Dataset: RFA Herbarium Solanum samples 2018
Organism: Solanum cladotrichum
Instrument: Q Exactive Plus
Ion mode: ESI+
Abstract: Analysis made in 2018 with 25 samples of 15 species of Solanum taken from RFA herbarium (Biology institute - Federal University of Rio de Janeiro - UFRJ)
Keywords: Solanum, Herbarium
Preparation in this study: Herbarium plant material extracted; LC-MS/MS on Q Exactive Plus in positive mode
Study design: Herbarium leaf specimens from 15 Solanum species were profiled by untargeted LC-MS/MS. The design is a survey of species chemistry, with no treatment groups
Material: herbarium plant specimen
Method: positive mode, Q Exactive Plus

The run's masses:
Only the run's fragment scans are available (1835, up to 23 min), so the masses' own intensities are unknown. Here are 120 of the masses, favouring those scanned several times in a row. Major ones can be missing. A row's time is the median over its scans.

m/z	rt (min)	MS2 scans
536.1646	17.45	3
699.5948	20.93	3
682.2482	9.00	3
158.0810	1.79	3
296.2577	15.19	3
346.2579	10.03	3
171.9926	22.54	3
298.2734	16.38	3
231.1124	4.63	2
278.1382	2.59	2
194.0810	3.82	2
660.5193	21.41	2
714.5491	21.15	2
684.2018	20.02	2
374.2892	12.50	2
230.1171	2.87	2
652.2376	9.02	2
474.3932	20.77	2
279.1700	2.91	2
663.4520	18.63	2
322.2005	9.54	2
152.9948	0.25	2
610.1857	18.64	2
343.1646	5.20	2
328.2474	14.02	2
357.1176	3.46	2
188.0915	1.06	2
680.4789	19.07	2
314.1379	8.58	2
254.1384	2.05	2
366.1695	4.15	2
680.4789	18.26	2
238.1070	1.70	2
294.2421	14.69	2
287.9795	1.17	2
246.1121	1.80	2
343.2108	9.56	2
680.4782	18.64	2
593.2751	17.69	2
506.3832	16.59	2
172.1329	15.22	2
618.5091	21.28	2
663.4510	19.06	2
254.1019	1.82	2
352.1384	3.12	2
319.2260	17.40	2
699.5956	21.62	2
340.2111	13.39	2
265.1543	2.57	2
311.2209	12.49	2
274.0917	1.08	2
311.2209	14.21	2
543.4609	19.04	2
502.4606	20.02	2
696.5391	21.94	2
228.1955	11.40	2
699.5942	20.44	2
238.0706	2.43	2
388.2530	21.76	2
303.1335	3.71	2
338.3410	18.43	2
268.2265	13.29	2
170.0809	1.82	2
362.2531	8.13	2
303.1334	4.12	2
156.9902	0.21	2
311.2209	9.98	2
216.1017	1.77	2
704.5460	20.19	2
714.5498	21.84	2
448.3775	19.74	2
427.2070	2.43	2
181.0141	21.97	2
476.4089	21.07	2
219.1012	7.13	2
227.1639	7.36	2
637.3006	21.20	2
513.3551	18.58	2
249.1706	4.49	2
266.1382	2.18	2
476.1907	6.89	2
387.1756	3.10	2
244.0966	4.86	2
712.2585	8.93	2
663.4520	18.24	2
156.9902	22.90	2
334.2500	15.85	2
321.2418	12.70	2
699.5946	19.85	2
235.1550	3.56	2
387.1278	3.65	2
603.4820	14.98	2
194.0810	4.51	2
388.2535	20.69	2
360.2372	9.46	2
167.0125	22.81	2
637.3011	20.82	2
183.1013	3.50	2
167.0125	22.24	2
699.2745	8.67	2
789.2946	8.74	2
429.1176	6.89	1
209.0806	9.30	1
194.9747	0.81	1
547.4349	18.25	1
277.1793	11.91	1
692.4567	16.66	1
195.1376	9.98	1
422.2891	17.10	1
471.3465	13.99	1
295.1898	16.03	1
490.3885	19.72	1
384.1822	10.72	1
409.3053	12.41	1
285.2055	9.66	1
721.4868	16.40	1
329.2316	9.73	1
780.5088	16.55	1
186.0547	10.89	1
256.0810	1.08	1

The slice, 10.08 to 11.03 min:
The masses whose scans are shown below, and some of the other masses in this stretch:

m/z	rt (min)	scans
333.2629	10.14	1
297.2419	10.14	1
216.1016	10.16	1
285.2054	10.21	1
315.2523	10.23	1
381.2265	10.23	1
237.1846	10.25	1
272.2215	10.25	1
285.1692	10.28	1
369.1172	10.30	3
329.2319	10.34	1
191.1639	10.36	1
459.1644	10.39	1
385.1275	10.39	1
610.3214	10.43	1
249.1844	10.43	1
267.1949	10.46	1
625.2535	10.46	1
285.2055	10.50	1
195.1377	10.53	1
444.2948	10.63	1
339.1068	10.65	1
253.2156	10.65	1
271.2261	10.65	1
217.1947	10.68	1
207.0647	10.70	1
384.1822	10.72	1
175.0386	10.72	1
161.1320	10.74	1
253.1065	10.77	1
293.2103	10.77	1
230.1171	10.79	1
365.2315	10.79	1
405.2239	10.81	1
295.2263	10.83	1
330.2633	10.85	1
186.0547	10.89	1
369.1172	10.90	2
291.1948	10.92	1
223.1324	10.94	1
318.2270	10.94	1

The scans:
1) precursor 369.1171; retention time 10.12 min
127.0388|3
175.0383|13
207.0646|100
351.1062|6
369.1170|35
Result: Composition C17H21O9+; not identified further. Likely class: Cinnamic acids and derivatives.
Peak formulas, by exact mass: 175.0383 C10H7O3+ (loss of C7H14O6) | 207.0646 C11H11O4+ (loss of C6H10O5) | 351.1062 C17H19O8+ (loss of H2O) | 369.1170 C17H21O9+ precursor

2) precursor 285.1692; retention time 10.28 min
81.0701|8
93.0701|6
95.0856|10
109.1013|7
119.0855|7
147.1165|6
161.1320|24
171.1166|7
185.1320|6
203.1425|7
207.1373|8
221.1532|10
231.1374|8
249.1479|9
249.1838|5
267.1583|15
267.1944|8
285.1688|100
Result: Ion C15H25O5+, likely [M+H]+ of C15H24O5; structure open.
Structure candidates for C15H24O5 [M+H]+, most likely first: Dihydroartemisinin, CC1CCC2C(C)C(O)OC3OC4(C)CCC1C32OO4 (26%) | none of these (74%)
Peak formulas, by exact mass: 81.0701 C6H9+ | 93.0701 C7H9+ (loss of C8H16O5) | 95.0856 C7H11+ (loss of C8H14O5) | 109.1013 C8H13+ (loss of C7H12O5) | 119.0855 C9H11+ (loss of C6H14O5) | 147.1165 C11H15+ (loss of C4H10O5) | 161.1320 C12H17+ (loss of C3H8O5) | 171.1166 C13H15+ | 185.1320 C14H17+ | 203.1425 C14H19O+ | 207.1373 C13H19O2+ (loss of C2H6O3) | 221.1532 C14H21O2+ (loss of CH2O2 + H2O) | 231.1374 C15H19O2+ (loss of 3 H2O) | 249.1479 C15H21O3+ (loss of 2 H2O) | 267.1583 C15H23O4+ (loss of H2O) | 285.1688 C15H25O5+ precursor

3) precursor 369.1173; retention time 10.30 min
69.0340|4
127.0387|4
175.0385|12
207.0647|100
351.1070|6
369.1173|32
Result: Composition C17H21O9+; not identified further. Likely class: Cinnamic acids and derivatives.
Peak formulas, by exact mass: 175.0385 C10H7O3+ (loss of C7H14O6) | 207.0647 C11H11O4+ (loss of C6H10O5) | 351.1070 C17H19O8+ (loss of H2O) | 369.1173 C17H21O9+ precursor

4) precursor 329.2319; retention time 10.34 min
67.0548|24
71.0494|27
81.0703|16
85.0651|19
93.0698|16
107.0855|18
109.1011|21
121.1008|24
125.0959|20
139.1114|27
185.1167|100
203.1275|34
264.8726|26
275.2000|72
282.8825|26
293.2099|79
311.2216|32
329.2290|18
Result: Composition C18H33O5+; not identified further.
Peak formulas, by exact mass: 67.0548 C5H7+ | 71.0494 C4H7O+ | 81.0703 C6H9+ | 85.0651 C5H9O+ | 93.0698 C7H9+ | 107.0855 C8H11+ | 109.1011 C8H13+ | 121.1008 C9H13+ | 125.0959 C8H13O+ | 139.1114 C9H15O+ (loss of C9H18O4) | 185.1167 C10H17O3+ (loss of C8H16O2) | 203.1275 C10H19O4+ (loss of C8H14O) | 275.2000 C18H27O2+ (loss of 3 H2O) | 293.2099 C18H29O3+ (loss of 2 H2O) | 311.2216 C18H31O4+ (loss of H2O) | 329.2290 C18H33O5+ precursor

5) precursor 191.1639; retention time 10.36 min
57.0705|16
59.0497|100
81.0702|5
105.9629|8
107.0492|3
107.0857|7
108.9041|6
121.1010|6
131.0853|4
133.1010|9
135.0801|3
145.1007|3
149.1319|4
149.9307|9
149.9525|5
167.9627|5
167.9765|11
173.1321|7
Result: Ion C10H23O3+, likely [M+H]+ of C10H22O3; structure open.
Structure candidates for C10H22O3 [M+H]+, most likely first: 1-(1-butoxypropan-2-yloxy)propan-2-ol, CCCCOCC(C)OCC(C)O (7%) | 3-(3-butoxypropoxy)propan-1-ol, CCCCOCCCOCCCO (in silico) (4%) | none of these (89%)
Peak formulas, by exact mass: 57.0705 C4H9+ (loss of C6H14O3) | 59.0497 C3H7O+ (loss of C7H16O2) | 81.0702 C6H9+ | 107.0857 C8H11+ | 121.1010 C9H13+

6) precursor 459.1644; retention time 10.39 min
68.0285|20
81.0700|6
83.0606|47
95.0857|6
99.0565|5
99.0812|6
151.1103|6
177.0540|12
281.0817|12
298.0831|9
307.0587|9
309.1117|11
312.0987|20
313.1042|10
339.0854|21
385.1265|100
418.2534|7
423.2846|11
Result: By mass alone: 95.0857 C7H11+, 83.0606 C4H7N2+, 81.0700 C6H9+.

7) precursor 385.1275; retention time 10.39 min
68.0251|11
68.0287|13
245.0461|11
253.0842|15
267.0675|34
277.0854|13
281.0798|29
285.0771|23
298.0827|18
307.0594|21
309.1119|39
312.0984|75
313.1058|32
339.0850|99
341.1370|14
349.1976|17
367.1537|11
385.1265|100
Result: Ion C21H21O7+, likely [M+H]+ of C21H20O7; structure open.
Peak formulas, by exact mass: 277.0854 C18H13O3+ (loss of C3H8O4) | 281.0798 C17H13O4+ (loss of C4H8O3) | 298.0827 C17H14O5+• | 307.0594 C18H11O5+ | 309.1119 C19H17O4+ (loss of C2H4O3) | 312.0984 C18H16O5+• | 313.1058 C18H17O5+ (loss of C3H4O2) | 339.0850 C19H15O6+ (loss of C2H6O) | 341.1370 C20H21O5+ (loss of CO2) | 385.1265 C21H21O7+ precursor

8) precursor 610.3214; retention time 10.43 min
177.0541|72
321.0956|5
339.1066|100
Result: Ion C31H48NO11+, likely [M+NH4]+ of C31H44O11; structure open. Likely class: Prenol lipids.
Peak formulas, by exact mass: 177.0541 C10H9O3+ | 321.0956 C16H17O7+ | 339.1066 C16H19O8+

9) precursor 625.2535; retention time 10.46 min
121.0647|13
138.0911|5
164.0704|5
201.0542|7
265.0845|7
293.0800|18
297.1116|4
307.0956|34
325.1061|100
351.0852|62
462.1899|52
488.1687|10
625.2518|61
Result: Tentative: Grossamide or its isomer (C36H36N2O8, [M+H]+), C(Cc1ccc(O)cc1)NC(=O)C=Cc1cc(OC)c2c(c1)C(C(=O)NCCc1ccc(O)cc1)C(c1ccc(O)c(OC)c1)O2, or a close isomer. (2-arylbenzofuran flavonoids).
Peak formulas, by exact mass: 121.0647 C8H9O+ | 297.1116 C18H17O4+ | 307.0956 C19H15O4+ | 325.1061 C19H17O5+ | 351.0852 C20H15O6+ | 462.1899 C27H28NO6+ (loss of C9H9NO2) | 625.2518 C36H37N2O8+ precursor

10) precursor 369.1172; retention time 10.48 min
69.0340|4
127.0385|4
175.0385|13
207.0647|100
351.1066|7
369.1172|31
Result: Composition C17H21O9+; not identified further. Likely class: Cinnamic acids and derivatives.
Peak formulas, by exact mass: 175.0385 C10H7O3+ (loss of C7H14O6) | 207.0647 C11H11O4+ (loss of C6H10O5) | 351.1066 C17H19O8+ (loss of H2O) | 369.1172 C17H21O9+ precursor

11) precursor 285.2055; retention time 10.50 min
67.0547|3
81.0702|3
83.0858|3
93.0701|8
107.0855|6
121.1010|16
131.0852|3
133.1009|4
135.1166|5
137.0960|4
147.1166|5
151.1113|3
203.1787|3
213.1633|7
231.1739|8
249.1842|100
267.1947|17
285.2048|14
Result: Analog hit: FA 18:2;O3 | [M+H-H2O]+ | delta -26.0157 | -C2H2. That gives C16H29O4+. The link is tentative.
Peak formulas, by exact mass: 67.0547 C5H7+ | 81.0702 C6H9+ | 83.0858 C6H11+ | 93.0701 C7H9+ (loss of C9H20O4) | 107.0855 C8H11+ (loss of C8H18O4) | 121.1010 C9H13+ (loss of C7H16O4) | 131.0852 C10H11+ | 133.1009 C10H13+ | 135.1166 C10H15+ (loss of C6H14O4) | 137.0960 C9H13O+ (loss of C7H16O3) | 147.1166 C11H15+ | 151.1113 C10H15O+ (loss of C6H14O3) | 203.1787 C15H23+ | 213.1633 C16H21+ | 231.1739 C16H23O+ (loss of 3 H2O) | 249.1842 C16H25O2+ (loss of 2 H2O) | 267.1947 C16H27O3+ (loss of H2O) | 285.2048 C16H29O4+ precursor

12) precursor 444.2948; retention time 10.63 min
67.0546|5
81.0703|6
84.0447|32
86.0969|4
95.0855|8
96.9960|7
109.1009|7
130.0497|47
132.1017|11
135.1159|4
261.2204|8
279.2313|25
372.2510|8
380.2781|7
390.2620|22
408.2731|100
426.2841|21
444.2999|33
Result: Tentative composition C23H42NO7+.
Peak formulas, by exact mass: 67.0546 C5H7+ | 81.0703 C6H9+ | 84.0447 C4H6NO+ | 86.0969 C5H12N+ | 95.0855 C7H11+ | 109.1009 C8H13+ | 130.0497 C5H8NO3+ | 132.1017 C6H14NO2+ | 135.1159 C10H15+ | 261.2204 C18H29O+ (loss of C5H13NO6) | 279.2313 C18H31O2+ (loss of C5H11NO5) | 380.2781 C22H38NO4+ (loss of CH2O2 + H2O) | 408.2731 C23H38NO5+ (loss of 2 H2O) | 426.2841 C23H40NO6+ (loss of H2O) | 444.2999 C23H42NO7+ precursor

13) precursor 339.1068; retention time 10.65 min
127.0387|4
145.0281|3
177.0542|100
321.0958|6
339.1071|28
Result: Composition C16H19O8+; not identified further. Likely class: Cinnamic acids and derivatives.
Peak formulas, by exact mass: 127.0387 C6H7O3+ | 177.0542 C10H9O3+ (loss of C6H10O5) | 321.0958 C16H17O7+ (loss of H2O) | 339.1071 C16H19O8+ precursor

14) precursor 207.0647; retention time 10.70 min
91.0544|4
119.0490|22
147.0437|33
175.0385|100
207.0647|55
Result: [M+H-H2O]+ of Sinapic acid (C11H12O5); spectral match. COc1cc(C=CC(=O)O)cc(OC)c1O. Belongs to Phenylpropanoids and polyketides > Cinnamic acids and derivatives.
Peak formulas, by exact mass: 91.0544 C7H7+ benzyl/tropylium | 119.0490 C8H7O+ (loss of C3H4O3) | 147.0437 C9H7O2+ coumaroyl acylium | 175.0385 C10H7O3+ (loss of CH4O) | 207.0647 C11H11O4+ precursor

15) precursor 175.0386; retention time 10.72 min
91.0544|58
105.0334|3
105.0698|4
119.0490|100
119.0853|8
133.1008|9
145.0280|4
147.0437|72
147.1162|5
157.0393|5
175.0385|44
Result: Composition C10H7O3+; not identified further. May be an in-source fragment.
Peak formulas, by exact mass: 91.0544 C7H7+ (loss of C3O3) | 119.0490 C8H7O+ (loss of C2O2) | 145.0280 C9H5O2+ (loss of CH2O) | 147.0437 C9H7O2+ (loss of CO) | 175.0385 C10H7O3+ precursor

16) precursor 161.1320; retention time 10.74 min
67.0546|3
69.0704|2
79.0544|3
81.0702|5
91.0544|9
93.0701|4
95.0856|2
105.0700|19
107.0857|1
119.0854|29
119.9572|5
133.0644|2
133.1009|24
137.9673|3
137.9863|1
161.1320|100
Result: Composition C12H17+; not identified further.
Peak formulas, by exact mass: 67.0546 C5H7+ (loss of C7H10) | 69.0704 C5H9+ (loss of C7H8) | 79.0544 C6H7+ (loss of C6H10) | 81.0702 C6H9+ (loss of C6H8) | 91.0544 C7H7+ (loss of C5H10) | 93.0701 C7H9+ (loss of C5H8) | 95.0856 C7H11+ (loss of C5H6) | 105.0700 C8H9+ (loss of C4H8) | 107.0857 C8H11+ (loss of C4H6) | 119.0854 C9H11+ (loss of C3H6) | 133.1009 C10H13+ (loss of C2H4) | 161.1320 C12H17+ precursor

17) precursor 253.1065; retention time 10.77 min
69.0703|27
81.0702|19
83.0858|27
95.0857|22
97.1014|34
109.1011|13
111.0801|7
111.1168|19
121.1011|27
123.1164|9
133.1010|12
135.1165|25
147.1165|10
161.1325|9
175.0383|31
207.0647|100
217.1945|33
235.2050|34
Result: Ion C13H17O5+, likely [M+H]+ of C13H16O5; structure open.
Structure candidates for C13H16O5 [M+H]+, most likely first: ethyl (E)-3-(4-hydroxy-3,5-dimethoxyphenyl)prop-2-enoate, CCOC(=O)C=Cc1cc(OC)c(O)c(OC)c1 (45%) | none of these (55%)
Peak formulas, by exact mass: 69.0703 C5H9+ (loss of C8H8O5) | 81.0702 C6H9+ (loss of C7H8O5) | 83.0858 C6H11+ (loss of C7H6O5) | 95.0857 C7H11+ (loss of C6H6O5) | 97.1014 C7H13+ (loss of C6H4O5) | 109.1011 C8H13+ (loss of C5H4O5) | 111.0801 C7H11O+ (loss of C6H6O4) | 121.1011 C9H13+ (loss of C4H4O5) | 123.1164 C9H15+ (loss of C4H2O5) | 133.1010 C10H13+ (loss of C3H4O5) | 135.1165 C10H15+ (loss of C3H2O5) | 147.1165 C11H15+ (loss of C2H2O5) | 175.0383 C10H7O3+ | 207.0647 C11H11O4+ (loss of C2H6O)

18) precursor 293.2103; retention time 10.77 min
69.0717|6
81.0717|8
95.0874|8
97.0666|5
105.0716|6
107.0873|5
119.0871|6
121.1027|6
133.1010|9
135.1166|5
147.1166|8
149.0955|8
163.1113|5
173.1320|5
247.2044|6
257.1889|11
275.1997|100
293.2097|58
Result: Ion C18H29O3+, likely [M+H]+ of C18H28O3; structure open.
Structure candidates for C18H28O3 [M+H]+, most likely first: 10-OPDA, CCC=CCC1C=CC(=O)C1CCCCCCCC(=O)O (10%) | 8-[3-oxo-2-[(E)-pent-2-enyl]cyclopenten-1-yl]octanoic acid, CCC=CCC1=C(CCCCCCCC(=O)O)CCC1=O (10%) | none of these (80%)
Peak formulas, by exact mass: 133.1010 C10H13+ (loss of C8H16O3) | 135.1166 C10H15+ (loss of C8H14O3) | 147.1166 C11H15+ (loss of C7H14O3) | 149.0955 C10H13O+ (loss of C8H16O2) | 163.1113 C11H15O+ (loss of C7H14O2) | 173.1320 C13H17+ (loss of C5H12O3) | 247.2044 C17H27O+ (loss of CH2O2) | 257.1889 C18H25O+ (loss of 2 H2O) | 275.1997 C18H27O2+ (loss of H2O) | 293.2097 C18H29O3+ precursor

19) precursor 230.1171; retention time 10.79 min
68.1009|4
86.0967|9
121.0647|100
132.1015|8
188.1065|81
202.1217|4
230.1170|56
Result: Ion C14H16NO2+, likely [M+H]+ of C14H15NO2; structure open.
Structure candidates for C14H15NO2 [M+H]+, most likely first: Cc1ccc(C=O)n1CCc1ccc(O)cc1 (in silico) (12%) | none of these (88%)
Peak formulas, by exact mass: 121.0647 C8H9O+ (loss of C6H7NO) | 188.1065 C12H14NO+ (loss of C2H2O) | 202.1217 C13H16NO+ (loss of CO) | 230.1170 C14H16NO2+ precursor

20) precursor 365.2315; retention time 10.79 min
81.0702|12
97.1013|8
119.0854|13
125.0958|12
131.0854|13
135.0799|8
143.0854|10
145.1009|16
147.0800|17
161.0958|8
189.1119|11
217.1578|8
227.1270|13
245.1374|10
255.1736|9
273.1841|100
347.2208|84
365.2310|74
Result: Composition C21H33O5+; not identified further.
Peak formulas, by exact mass: 81.0702 C6H9+ | 97.1013 C7H13+ | 119.0854 C9H11+ | 125.0958 C8H13O+ | 131.0854 C10H11+ | 135.0799 C9H11O+ | 143.0854 C11H11+ | 145.1009 C11H13+ | 147.0800 C10H11O+ | 161.0958 C11H13O+ | 189.1119 C9H17O4+ (loss of C12H16O) | 217.1578 C15H21O+ (loss of C6H12O4) | 227.1270 C12H19O4+ (loss of C9H14O) | 245.1374 C12H21O5+ (loss of C9H12) | 255.1736 C18H23O+ | 273.1841 C18H25O2+ (loss of C3H8O3) | 347.2208 C21H31O4+ (loss of H2O) | 365.2310 C21H33O5+ precursor

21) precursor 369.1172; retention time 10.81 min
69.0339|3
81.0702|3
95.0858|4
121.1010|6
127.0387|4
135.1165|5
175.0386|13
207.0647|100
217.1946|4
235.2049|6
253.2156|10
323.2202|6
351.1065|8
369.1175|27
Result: Composition C17H21O9+; not identified further.
Peak formulas, by exact mass: 121.1010 C9H13+ | 127.0387 C6H7O3+ | 135.1165 C10H15+ | 175.0386 C10H7O3+ (loss of C7H14O6) | 207.0647 C11H11O4+ (loss of C6H10O5) | 351.1065 C17H19O8+ (loss of H2O) | 369.1175 C17H21O9+ precursor

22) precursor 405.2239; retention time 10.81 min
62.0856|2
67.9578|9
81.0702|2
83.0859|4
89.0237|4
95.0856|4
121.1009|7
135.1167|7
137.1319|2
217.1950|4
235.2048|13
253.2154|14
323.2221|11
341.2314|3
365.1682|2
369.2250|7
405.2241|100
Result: Tentative composition C21H34NaO6+.
Peak formulas, by exact mass: 81.0702 C6H9+ | 83.0859 C6H11+ | 89.0237 C3H5O3+ | 95.0856 C7H11+ | 121.1009 C9H13+ | 135.1167 C10H15+ | 137.1319 C10H17+ | 217.1950 C16H25+ (loss of C5H9NaO6) | 235.2048 C16H27O+ (loss of C5H7NaO5) | 253.2154 C16H29O2+ (loss of C5H5NaO4) | 323.2221 C19H31O4+ (loss of C2H3NaO2) | 341.2314 C19H33O5+ (loss of C2HNaO) | 405.2241 C21H34NaO6+ precursor

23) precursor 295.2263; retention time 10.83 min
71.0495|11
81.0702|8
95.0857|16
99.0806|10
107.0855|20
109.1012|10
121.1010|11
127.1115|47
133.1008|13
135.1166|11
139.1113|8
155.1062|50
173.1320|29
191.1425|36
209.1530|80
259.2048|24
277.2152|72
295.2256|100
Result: Composition C18H31O3+; not identified further.
Peak formulas, by exact mass: 71.0495 C4H7O+ | 81.0702 C6H9+ | 95.0857 C7H11+ | 99.0806 C6H11O+ (loss of C12H20O2) | 107.0855 C8H11+ (loss of C10H20O3) | 109.1012 C8H13+ (loss of C10H18O3) | 121.1010 C9H13+ (loss of C9H18O3) | 127.1115 C8H15O+ (loss of C10H16O2) | 133.1008 C10H13+ (loss of C8H18O3) | 135.1166 C10H15+ (loss of C8H16O3) | 139.1113 C9H15O+ (loss of C9H16O2) | 155.1062 C9H15O2+ (loss of C9H16O) | 191.1425 C13H19O+ (loss of C5H12O2) | 209.1530 C13H21O2+ (loss of C5H10O) | 259.2048 C18H27O+ (loss of 2 H2O) | 277.2152 C18H29O2+ (loss of H2O) | 295.2256 C18H31O3+ precursor

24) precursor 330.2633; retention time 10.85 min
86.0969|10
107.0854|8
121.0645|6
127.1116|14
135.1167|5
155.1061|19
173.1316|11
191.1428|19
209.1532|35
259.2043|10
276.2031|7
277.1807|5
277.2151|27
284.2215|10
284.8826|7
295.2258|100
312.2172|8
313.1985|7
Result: Composition C18H36NO4+; not identified further.
Peak formulas, by exact mass: 86.0969 C5H12N+ | 107.0854 C8H11+ | 121.0645 C8H9O+ | 127.1116 C8H15O+ | 135.1167 C10H15+ | 155.1061 C9H15O2+ (loss of C9H21NO2) | 173.1316 C13H17+ | 277.2151 C18H29O2+ (loss of 2 H2O + NH3) | 284.2215 C16H30NO3+ (loss of C2H6O) | 295.2258 C18H31O3+ (loss of H2O + NH3)

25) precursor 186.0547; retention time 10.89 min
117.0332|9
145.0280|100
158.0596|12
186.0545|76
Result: Composition C11H8NO2+; not identified further.
Peak formulas, by exact mass: 117.0332 C8H5O+ (loss of C3H3NO) | 145.0280 C9H5O2+ (loss of C2H3N) | 158.0596 C10H8NO+ (loss of CO) | 186.0545 C11H8NO2+ precursor

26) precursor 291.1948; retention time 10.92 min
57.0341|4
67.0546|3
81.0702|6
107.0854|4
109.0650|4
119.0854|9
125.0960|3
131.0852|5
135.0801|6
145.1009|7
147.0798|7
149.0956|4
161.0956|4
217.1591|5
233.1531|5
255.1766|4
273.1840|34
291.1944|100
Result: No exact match. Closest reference: FA 18:2;O3 ([M+H-2H2O]+ 293.2111), shifted by -2.0157 (-H2). That gives C18H27O3+. The formula is firmer than the structure.
Peak formulas, by exact mass: 67.0546 C5H7+ | 81.0702 C6H9+ | 107.0854 C8H11+ (loss of C10H16O3) | 109.0650 C7H9O+ (loss of C11H18O2) | 119.0854 C9H11+ (loss of C9H16O3) | 125.0960 C8H13O+ (loss of C10H14O2) | 131.0852 C10H11+ (loss of C8H16O3) | 135.0801 C9H11O+ (loss of C9H16O2) | 145.1009 C11H13+ (loss of C7H14O3) | 147.0798 C10H11O+ (loss of C8H16O2) | 149.0956 C10H13O+ (loss of C8H14O2) | 161.0956 C11H13O+ (loss of C7H14O2) | 273.1840 C18H25O2+ (loss of H2O) | 291.1944 C18H27O3+ precursor

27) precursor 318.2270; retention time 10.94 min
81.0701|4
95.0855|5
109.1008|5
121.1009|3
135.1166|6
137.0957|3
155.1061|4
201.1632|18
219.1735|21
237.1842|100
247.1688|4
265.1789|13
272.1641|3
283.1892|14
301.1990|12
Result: Composition C16H32NO5+; not identified further.
Peak formulas, by exact mass: 81.0701 C6H9+ | 95.0855 C7H11+ | 109.1008 C8H13+ | 135.1166 C10H15+ | 201.1632 C15H21+ | 219.1735 C15H23O+ | 237.1842 C15H25O2+ | 247.1688 C16H23O2+ | 265.1789 C16H25O3+ (loss of 2 H2O + NH3) | 283.1892 C16H27O4+ (loss of H2O + NH3)

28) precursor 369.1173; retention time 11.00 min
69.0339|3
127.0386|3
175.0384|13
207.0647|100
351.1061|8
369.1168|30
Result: Composition C17H21O9+; not identified further. Likely class: Cinnamic acids and derivatives.
Peak formulas, by exact mass: 175.0384 C10H7O3+ (loss of C7H14O6) | 207.0647 C11H11O4+ (loss of C6H10O5) | 351.1061 C17H19O8+ (loss of H2O) | 369.1168 C17H21O9+ precursor

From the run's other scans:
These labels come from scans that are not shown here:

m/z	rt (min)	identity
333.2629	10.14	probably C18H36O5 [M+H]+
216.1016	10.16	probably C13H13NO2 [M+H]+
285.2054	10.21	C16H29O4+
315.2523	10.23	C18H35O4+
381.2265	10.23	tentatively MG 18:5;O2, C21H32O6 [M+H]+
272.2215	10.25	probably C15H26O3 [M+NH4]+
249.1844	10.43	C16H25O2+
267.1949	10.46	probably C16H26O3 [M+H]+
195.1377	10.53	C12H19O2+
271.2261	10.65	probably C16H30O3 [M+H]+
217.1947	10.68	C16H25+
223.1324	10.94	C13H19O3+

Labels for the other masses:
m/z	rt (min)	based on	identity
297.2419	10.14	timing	probably [M+H-2H2O]+ of the molecule that gives 333.2629 (C18H36O5)
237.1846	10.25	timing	probably [M+H-H2O]+ of the molecule that gives 272.2215 (C15H26O3)
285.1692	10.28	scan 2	probably C15H24O5 [M+H]+
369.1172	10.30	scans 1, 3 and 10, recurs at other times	C17H21O9+ (perhaps background, or a peak's tail)
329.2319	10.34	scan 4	C18H33O5+
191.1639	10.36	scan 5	probably C10H22O3 [M+H]+
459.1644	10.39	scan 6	unlabelled
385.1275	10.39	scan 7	probably C21H20O7 [M+H]+
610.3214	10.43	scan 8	probably C31H44O11 [M+NH4]+
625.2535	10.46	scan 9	tentatively Grossamide or its isomer, C36H36N2O8 [M+H]+
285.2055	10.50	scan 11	C16H29O4+
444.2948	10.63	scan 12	tentatively C23H42NO7+
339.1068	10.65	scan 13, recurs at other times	C16H19O8+ (perhaps background, or a peak's tail)
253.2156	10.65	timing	probably [M+H-H2O]+ of the molecule that gives 271.2261 (C16H30O3)
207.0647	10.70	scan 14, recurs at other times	putatively Sinapic acid, C11H12O5 [M+H-H2O]+ (perhaps background, or a peak's tail)
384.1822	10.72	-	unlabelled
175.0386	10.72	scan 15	C10H7O3+
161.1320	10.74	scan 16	C12H17+
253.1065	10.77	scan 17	probably C13H16O5 [M+H]+
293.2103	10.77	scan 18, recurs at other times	probably C18H28O3 [M+H]+ (perhaps background, or a peak's tail)
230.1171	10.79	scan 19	probably C14H15NO2 [M+H]+
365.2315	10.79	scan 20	C21H33O5+
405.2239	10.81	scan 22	tentatively C21H34NaO6+
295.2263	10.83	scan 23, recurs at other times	C18H31O3+ (perhaps background, or a peak's tail)
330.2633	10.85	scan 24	C18H36NO4+
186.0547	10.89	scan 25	C11H8NO2+
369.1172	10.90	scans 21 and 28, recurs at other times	C17H21O9+ (perhaps background, or a peak's tail)
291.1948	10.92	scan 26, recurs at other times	C18H27O3+ (perhaps background, or a peak's tail)
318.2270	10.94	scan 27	C16H32NO5+

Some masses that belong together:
- At 10.14 min, 2 masses probably come from one molecule, C18H36O5: 333.2629 [M+H]+ and 297.2419 [M+H-2H2O]+.
- At 10.25 min, 2 masses probably come from one molecule, C15H26O3: 272.2215 [M+NH4]+ and 237.1846 [M+H-H2O]+.
- At 10.65 min, 2 masses probably come from one molecule, C16H30O3: 271.2261 [M+H]+ and 253.2156 [M+H-H2O]+.